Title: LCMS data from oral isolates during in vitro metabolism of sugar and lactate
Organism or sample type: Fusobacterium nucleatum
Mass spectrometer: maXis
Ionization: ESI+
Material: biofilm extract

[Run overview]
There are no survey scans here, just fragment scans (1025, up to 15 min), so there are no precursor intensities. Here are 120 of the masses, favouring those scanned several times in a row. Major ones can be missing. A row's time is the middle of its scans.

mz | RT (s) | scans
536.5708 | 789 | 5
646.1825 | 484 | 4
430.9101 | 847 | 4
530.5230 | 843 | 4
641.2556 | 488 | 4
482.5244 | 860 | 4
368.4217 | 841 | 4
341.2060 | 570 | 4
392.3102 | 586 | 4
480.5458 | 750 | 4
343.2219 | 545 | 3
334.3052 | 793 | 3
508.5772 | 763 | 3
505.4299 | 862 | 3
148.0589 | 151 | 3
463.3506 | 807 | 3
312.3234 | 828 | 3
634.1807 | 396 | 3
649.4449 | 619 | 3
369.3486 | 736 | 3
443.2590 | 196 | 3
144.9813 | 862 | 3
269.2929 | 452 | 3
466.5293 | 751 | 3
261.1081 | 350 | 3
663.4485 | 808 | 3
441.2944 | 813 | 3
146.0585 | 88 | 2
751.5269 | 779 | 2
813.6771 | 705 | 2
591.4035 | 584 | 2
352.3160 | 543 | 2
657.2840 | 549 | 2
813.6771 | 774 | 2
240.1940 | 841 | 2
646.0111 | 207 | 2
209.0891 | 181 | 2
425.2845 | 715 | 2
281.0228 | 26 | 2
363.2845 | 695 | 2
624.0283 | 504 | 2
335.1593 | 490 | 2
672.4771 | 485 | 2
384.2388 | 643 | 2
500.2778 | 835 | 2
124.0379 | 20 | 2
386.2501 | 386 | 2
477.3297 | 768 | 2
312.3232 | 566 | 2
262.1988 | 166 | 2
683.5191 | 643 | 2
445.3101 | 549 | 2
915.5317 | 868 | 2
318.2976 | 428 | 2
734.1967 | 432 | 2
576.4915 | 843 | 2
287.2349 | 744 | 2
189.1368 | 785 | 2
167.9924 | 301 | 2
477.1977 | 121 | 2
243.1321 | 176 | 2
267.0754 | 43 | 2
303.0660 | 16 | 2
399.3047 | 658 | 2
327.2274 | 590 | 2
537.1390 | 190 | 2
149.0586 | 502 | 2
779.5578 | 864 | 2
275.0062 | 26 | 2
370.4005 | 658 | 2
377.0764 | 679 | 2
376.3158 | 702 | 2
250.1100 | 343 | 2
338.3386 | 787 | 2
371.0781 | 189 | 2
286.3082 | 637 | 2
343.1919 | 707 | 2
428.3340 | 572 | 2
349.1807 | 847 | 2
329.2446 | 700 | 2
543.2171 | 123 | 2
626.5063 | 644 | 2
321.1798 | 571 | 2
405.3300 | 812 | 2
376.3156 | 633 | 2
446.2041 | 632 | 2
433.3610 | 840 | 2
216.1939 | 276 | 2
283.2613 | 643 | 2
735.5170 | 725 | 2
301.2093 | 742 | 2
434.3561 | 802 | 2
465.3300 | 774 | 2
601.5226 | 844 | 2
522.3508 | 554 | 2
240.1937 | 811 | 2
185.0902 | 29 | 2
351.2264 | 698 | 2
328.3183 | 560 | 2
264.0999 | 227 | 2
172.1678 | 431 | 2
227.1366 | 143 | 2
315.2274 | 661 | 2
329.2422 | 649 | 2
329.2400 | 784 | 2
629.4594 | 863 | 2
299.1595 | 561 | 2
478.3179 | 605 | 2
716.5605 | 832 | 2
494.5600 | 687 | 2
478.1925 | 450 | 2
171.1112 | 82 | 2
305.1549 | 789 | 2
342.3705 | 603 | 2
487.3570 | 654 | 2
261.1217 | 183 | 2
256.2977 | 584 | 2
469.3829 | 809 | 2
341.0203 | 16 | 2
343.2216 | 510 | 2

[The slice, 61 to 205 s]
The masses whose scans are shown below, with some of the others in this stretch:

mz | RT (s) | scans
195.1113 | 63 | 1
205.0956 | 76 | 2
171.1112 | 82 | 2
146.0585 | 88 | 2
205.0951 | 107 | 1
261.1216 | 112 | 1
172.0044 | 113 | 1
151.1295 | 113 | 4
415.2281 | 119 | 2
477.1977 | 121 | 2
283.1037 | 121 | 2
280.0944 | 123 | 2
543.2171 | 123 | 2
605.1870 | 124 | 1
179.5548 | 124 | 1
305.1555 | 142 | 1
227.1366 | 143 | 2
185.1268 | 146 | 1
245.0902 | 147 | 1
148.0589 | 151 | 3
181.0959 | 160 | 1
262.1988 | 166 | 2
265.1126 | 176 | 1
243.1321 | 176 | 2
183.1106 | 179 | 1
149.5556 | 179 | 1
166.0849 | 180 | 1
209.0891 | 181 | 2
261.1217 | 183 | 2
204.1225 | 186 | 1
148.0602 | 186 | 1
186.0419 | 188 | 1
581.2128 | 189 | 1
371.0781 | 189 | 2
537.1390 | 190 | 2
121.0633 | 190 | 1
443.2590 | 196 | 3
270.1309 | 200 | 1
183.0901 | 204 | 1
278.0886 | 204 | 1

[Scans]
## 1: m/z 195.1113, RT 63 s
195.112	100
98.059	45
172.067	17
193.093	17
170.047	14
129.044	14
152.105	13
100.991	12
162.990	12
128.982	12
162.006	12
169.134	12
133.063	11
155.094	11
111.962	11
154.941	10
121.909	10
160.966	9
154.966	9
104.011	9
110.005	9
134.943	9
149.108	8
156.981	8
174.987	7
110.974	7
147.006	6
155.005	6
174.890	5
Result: Best ion formula, uncertain: C10H15N2O2+. A better scan would help confirm this.

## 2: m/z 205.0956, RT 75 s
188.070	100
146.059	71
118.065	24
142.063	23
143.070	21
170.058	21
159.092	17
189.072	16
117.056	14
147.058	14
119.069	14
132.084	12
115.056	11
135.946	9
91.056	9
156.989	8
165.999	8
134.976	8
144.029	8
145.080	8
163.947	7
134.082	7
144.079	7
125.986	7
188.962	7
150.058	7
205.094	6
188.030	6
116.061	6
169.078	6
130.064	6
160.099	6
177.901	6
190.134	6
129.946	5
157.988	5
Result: Best ion formula, uncertain: C11H13N2O2+. Likely class: Carboxylic acids and derivatives.
Peak assignments:
118.065: C8H8N+ (loss of C3H5NO2)
130.064: C9H8N+ (loss of C2H5NO2)
142.063: C10H8N+ (loss of CH5NO2)
144.079: C10H10N+ (loss of CH3NO2)
146.059: C9H8NO+ (loss of C2H5NO)
159.092: C10H11N2+ (loss of CH2O2)
170.058: C11H8NO+ (loss of H2O + NH3)
188.070: C11H10NO2+ (loss of NH3)
Possible structures for C11H12N2O2 [M+H]+ (probability):
Tryptophan, NC(Cc1c[nH]c2ccccc12)C(=O)O 38%
not listed 62%

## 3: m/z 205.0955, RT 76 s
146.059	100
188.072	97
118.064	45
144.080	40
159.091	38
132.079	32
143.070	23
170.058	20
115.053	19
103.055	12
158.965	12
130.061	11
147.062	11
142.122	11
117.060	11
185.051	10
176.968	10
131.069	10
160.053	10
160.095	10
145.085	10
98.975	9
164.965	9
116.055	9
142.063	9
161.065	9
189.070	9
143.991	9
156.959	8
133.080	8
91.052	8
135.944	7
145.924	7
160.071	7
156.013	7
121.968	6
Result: [M+H]+ of C11H12N2O2. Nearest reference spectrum Tryptophan, NC(Cc1c[nH]c2ccccc12)C(=O)O; the fit is partial, so an isomer is as likely. Class: Organoheterocyclic compounds > Indoles and derivatives.
Peak assignments:
91.052: C2H7N2O2+
115.053: C9H7+ (loss of C2H6N2O2)
118.064: C8H8N+ (loss of C3H5NO2)
132.079: C9H10N+ (loss of C2H3NO2)
142.063: C10H8N+ (loss of CH5NO2)
144.080: C10H10N+ (loss of CH3NO2)
146.059: C9H8NO+ (loss of C2H5NO)
159.091: C10H11N2+ (loss of CH2O2)
170.058: C11H8NO+ (loss of H2O + NH3)
188.072: C11H10NO2+ (loss of NH3)

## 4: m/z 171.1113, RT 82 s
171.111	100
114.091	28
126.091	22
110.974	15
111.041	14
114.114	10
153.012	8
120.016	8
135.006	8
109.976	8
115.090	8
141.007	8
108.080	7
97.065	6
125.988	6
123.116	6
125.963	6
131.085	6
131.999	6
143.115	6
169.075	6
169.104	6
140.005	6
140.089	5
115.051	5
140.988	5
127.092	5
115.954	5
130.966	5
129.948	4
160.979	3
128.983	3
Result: Best ion formula, uncertain: C8H15N2O2+. A better scan would help confirm this.

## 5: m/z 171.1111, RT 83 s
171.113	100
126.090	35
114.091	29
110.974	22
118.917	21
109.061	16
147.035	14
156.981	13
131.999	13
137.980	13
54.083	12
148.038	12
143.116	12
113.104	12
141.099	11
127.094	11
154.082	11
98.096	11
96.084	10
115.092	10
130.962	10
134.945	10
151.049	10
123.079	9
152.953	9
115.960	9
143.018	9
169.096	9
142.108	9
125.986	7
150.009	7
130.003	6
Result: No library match. No formula scored well. Losses from the precursor: NH3 to 154.082, CO to 143.116, CH2O to 141.099, CH3NO to 126.090. Low-mass fragments fit 98.096 C6H12N+.

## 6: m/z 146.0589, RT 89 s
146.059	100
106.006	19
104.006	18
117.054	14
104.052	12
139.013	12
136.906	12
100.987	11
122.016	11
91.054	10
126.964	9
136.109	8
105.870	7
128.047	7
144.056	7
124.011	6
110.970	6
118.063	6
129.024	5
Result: Best ion formula, uncertain: C9H8NO+. A better scan would help confirm this.

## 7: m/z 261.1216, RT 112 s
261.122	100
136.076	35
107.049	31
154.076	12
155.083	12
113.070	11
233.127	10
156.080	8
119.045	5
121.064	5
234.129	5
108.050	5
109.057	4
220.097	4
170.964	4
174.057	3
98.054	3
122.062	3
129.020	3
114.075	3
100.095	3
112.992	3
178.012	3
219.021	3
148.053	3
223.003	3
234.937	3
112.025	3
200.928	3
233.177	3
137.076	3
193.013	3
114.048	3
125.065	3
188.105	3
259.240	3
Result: Likely cyclo(tyrosyl-prolyl), O=C1NC(Cc2ccc(O)cc2)C(=O)N2CCCC12 or a close isomer (C14H16N2O3, [M+H]+). Likely class: Carboxylic acids and derivatives. A better scan would help confirm this.
Peak assignments:
107.049: C7H7O+
113.070: C5H9N2O+
119.045: C3H7N2O3+
121.064: C8H9O+
122.062: C7H8NO+
136.076: C8H10NO+
155.083: C7H11N2O2+
156.080: C11H10N+
188.105: C12H14NO+ (loss of C2H3NO2)
220.097: C12H14NO3+ (loss of C2H3N)
233.127: C13H17N2O2+ (loss of CO)
261.122: precursor

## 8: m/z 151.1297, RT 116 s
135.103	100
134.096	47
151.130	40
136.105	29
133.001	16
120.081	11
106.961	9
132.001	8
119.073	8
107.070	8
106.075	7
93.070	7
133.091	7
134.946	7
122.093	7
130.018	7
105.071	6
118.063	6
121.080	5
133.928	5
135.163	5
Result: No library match. No formula scored well.

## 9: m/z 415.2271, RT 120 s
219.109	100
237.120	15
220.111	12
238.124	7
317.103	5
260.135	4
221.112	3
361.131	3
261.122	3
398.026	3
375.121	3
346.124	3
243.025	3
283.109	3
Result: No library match. No formula scored well.

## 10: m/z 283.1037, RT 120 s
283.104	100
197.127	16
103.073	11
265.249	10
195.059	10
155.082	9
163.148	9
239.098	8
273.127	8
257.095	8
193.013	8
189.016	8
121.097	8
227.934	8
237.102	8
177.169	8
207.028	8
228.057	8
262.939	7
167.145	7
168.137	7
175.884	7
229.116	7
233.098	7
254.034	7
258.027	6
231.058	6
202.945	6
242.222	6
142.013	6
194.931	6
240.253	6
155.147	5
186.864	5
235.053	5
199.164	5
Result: Best ion formula, uncertain: C14H16N2NaO3+. Another ion of the same compound would help confirm this.

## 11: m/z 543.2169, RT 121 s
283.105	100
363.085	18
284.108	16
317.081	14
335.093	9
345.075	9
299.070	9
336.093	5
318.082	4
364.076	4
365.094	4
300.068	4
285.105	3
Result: Ion formula C28H32N4NaO6+; adduct and structure open. Likely class: Carboxylic acids and derivatives.
Peak assignments:
364.076: C18H15NNaO6+

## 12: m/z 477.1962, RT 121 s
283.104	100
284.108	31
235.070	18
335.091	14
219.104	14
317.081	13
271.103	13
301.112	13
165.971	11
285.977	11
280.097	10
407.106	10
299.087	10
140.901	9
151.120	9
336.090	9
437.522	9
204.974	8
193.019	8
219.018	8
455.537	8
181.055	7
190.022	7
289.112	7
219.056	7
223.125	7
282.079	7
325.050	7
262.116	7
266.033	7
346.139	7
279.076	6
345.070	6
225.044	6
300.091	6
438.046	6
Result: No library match. No formula scored well.

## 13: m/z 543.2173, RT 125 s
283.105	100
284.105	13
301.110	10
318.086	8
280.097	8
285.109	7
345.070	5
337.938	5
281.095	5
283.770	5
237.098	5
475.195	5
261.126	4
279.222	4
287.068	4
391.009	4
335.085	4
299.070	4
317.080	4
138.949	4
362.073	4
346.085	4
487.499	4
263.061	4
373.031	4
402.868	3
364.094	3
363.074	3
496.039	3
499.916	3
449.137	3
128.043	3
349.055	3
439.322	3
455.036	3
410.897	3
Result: Ion formula C28H32N4NaO6+; adduct and structure open. A better scan would help confirm this.
Peak assignments:
280.097: C17H14NO3+
345.070: C19H14NaO5+

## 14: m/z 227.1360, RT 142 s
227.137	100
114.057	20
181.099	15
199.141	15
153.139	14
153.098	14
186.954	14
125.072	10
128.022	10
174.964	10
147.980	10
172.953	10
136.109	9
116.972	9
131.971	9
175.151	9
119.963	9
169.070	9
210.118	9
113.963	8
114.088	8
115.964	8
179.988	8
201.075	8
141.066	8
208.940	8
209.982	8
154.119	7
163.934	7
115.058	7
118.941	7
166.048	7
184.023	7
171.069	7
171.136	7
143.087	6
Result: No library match. No formula scored well. Losses from the precursor: CO to 199.141. Low-mass fragments fit 153.139 C9H17N2+.

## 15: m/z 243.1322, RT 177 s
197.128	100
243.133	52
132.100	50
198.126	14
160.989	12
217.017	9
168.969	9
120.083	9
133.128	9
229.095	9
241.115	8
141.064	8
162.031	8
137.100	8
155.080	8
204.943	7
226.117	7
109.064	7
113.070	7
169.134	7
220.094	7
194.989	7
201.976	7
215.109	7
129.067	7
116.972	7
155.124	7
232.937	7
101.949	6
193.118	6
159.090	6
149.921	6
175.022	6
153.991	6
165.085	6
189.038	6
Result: Likely formula C11H18N2O4 ([M+H]+, ion C11H19N2O4+). A better scan would help confirm this.
Peak assignments:
109.064: C7H9O+
113.070: C5H9N2O+
129.067: C5H9N2O2+
132.100: C6H14NO2+
141.064: C6H9N2O2+
155.080: C7H11N2O2+ (loss of C4H8O2)
159.090: C10H11N2+
165.085: C5H13N2O4+ (loss of C6H6)
169.134: C9H17N2O+ (loss of C2H2O3)
193.118: C7H17N2O4+ (loss of C4H2)
197.128: C10H17N2O2+ (loss of CH2O2)
243.133: precursor
Possible structures for C11H18N2O4 [M+H]+ (probability):
Pyroglutamylleucine, CC(C)CC(NC(=O)C1CCC(=O)N1)C(=O)O 31%
PyroglutamylIsoleucine, CCC(C)C(NC(=O)C1CCC(=O)N1)C(=O)O 5%
not listed 64%

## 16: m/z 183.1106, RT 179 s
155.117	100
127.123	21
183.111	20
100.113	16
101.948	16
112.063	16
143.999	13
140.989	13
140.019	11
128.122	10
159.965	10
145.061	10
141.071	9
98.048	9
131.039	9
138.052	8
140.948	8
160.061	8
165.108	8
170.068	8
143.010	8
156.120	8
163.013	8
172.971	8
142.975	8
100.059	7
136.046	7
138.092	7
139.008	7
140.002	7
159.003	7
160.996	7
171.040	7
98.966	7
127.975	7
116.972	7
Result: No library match. No formula scored well. Low-mass fragments fit 127.123 C7H15N2+, 100.113 C6H14N+.

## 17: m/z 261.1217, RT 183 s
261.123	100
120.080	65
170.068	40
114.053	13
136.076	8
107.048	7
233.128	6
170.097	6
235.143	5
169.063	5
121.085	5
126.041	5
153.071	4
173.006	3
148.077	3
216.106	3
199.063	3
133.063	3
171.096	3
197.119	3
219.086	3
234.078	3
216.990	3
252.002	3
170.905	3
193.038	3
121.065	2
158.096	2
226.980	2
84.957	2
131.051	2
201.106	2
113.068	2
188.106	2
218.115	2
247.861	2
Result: Likely formula C14H16N2O3 ([M+H]+, ion C14H17N2O3+). A better scan would help confirm this.
Peak assignments:
107.048: C7H7O+
114.053: C5H8NO2+
120.080: C8H10N+
133.063: C9H9O+
136.076: C8H10NO+
148.077: C9H10NO+
153.071: C12H9+
169.063: C12H9O+ (loss of C2H8N2O2)
170.097: C12H12N+ (loss of C2H5NO3)
233.128: C13H17N2O2+ (loss of CO)
261.123: precursor
Possible structures for C14H16N2O3 [M+H]+ (probability):
cyclo(Phe-4-Hyp), O=C1C(Cc2ccccc2)N=C(O)C2CC(O)CN12 40%
cyclo(-L-Phe-D-6-Hyp), O=C1C(Cc2ccccc2)N=C(O)C2(O)CCCN12 15%
3S-hydroxylcyclo(S-Pro-S-Phe), O=C1NC(Cc2ccccc2)C(=O)N2C(O)CCC12 3%
O=C1NC(Cc2ccccc2)C(=O)N2CCC(O)C12 3%
not listed 39%

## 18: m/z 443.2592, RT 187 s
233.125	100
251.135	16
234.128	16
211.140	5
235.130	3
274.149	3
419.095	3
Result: Best ion formula, uncertain: C22H36N4NaO4+. A better scan would help confirm this.
Peak assignments:
251.135: C11H20N2NaO3+

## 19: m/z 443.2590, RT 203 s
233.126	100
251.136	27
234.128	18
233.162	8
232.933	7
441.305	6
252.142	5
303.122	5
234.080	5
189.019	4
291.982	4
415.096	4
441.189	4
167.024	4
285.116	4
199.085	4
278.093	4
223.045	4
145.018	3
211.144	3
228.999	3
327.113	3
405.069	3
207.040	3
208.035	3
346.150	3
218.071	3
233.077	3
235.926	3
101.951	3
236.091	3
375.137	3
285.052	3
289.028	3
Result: Best ion formula, uncertain: C22H36N4NaO4+. A better scan would help confirm this.

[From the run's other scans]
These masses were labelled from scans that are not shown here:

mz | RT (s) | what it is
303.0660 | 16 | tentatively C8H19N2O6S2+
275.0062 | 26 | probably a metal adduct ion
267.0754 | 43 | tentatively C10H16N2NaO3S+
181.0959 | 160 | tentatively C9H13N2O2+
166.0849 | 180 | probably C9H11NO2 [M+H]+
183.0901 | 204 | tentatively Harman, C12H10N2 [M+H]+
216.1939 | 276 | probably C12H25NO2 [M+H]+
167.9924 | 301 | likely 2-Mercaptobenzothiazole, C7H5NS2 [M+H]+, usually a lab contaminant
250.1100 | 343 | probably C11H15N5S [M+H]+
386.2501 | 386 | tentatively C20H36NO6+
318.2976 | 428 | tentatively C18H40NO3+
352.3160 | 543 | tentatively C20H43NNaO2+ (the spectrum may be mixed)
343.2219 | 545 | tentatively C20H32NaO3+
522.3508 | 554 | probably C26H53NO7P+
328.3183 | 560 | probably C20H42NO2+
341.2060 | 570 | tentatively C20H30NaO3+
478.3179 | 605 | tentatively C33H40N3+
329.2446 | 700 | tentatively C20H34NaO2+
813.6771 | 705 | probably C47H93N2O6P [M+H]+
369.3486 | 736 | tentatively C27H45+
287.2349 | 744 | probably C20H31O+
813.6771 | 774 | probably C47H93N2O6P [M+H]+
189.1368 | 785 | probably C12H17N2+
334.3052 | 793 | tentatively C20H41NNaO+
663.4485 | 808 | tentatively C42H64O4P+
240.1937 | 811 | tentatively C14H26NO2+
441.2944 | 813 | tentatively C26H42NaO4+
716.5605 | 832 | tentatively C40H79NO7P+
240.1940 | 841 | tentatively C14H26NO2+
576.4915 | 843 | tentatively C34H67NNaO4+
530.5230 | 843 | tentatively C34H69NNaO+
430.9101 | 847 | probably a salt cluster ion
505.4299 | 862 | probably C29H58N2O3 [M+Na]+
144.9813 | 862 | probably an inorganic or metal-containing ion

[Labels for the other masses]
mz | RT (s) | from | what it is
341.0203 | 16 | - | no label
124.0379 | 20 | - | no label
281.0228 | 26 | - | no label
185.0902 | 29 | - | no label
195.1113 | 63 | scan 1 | tentatively C10H15N2O2+
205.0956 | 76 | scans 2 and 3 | tentatively Tryptophan or an isomer, C11H12N2O2 [M+H]+
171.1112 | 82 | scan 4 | tentatively C8H15N2O2+
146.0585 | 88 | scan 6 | tentatively C9H8NO+
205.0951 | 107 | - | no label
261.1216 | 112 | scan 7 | likely cyclo(tyrosyl-prolyl) or an isomer, C14H16N2O3 [M+H]+
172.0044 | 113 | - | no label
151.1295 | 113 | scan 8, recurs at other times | no label (perhaps background, or a peak's tail)
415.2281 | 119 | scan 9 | no label
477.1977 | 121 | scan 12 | no label
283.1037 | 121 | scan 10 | tentatively C14H16N2NaO3+
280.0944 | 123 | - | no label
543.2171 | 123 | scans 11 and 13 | C28H32N4NaO6+
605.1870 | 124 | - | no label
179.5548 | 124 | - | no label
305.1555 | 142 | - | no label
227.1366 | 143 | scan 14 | no label
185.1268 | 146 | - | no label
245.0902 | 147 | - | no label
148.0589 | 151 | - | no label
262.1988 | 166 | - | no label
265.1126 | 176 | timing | probably [M+Na]+ of the molecule that gives 243.1321 (C11H18N2O4)
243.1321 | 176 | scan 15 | probably C11H18N2O4 [M+H]+
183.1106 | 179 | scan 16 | no label
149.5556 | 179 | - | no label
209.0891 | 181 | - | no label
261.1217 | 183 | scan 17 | probably C14H16N2O3 [M+H]+
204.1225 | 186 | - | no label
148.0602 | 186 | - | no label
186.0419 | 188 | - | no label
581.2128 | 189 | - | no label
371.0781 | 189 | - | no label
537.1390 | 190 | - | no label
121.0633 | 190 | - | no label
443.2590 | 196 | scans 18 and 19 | tentatively C22H36N4NaO4+
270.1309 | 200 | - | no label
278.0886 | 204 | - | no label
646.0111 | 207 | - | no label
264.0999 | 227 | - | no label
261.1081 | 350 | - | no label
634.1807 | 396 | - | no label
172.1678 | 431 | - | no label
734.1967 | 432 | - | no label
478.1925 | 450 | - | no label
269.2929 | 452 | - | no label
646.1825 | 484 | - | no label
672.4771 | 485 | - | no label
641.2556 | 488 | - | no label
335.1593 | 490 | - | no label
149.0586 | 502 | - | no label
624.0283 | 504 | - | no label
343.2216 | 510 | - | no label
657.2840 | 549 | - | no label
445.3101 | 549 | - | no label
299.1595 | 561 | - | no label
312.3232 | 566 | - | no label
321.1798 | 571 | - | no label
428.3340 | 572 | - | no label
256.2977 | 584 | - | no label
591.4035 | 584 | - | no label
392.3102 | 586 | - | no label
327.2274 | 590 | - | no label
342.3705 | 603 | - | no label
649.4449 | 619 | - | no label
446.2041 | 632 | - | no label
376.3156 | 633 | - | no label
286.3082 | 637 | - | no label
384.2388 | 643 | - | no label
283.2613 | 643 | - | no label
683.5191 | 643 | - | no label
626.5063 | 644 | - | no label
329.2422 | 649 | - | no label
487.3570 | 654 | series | probably a PEG-type polymer or detergent, one of a series with steps of C2H4O
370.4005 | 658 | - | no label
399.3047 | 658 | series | probably a PEG-type polymer or detergent, one of a series with steps of C2H4O
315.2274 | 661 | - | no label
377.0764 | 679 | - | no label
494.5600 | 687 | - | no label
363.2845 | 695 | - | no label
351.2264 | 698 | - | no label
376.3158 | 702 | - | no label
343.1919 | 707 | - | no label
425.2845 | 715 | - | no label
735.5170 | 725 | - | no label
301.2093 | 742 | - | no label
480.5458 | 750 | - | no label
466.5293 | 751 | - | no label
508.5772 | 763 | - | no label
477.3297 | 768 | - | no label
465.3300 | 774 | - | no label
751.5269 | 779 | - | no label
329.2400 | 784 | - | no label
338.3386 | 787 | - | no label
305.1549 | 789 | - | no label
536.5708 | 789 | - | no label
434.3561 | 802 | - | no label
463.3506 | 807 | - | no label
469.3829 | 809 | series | probably a PEG-type polymer or detergent, one of a series with steps of C2H4O
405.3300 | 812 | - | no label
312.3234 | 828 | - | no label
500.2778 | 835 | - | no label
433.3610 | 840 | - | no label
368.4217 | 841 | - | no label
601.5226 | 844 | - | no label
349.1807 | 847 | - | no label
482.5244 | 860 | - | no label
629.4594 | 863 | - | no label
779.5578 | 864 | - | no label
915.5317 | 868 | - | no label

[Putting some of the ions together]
- At 176 s, 2 masses probably come from one molecule, C11H18N2O4: 243.1321 [M+H]+ and 265.1126 [M+Na]+.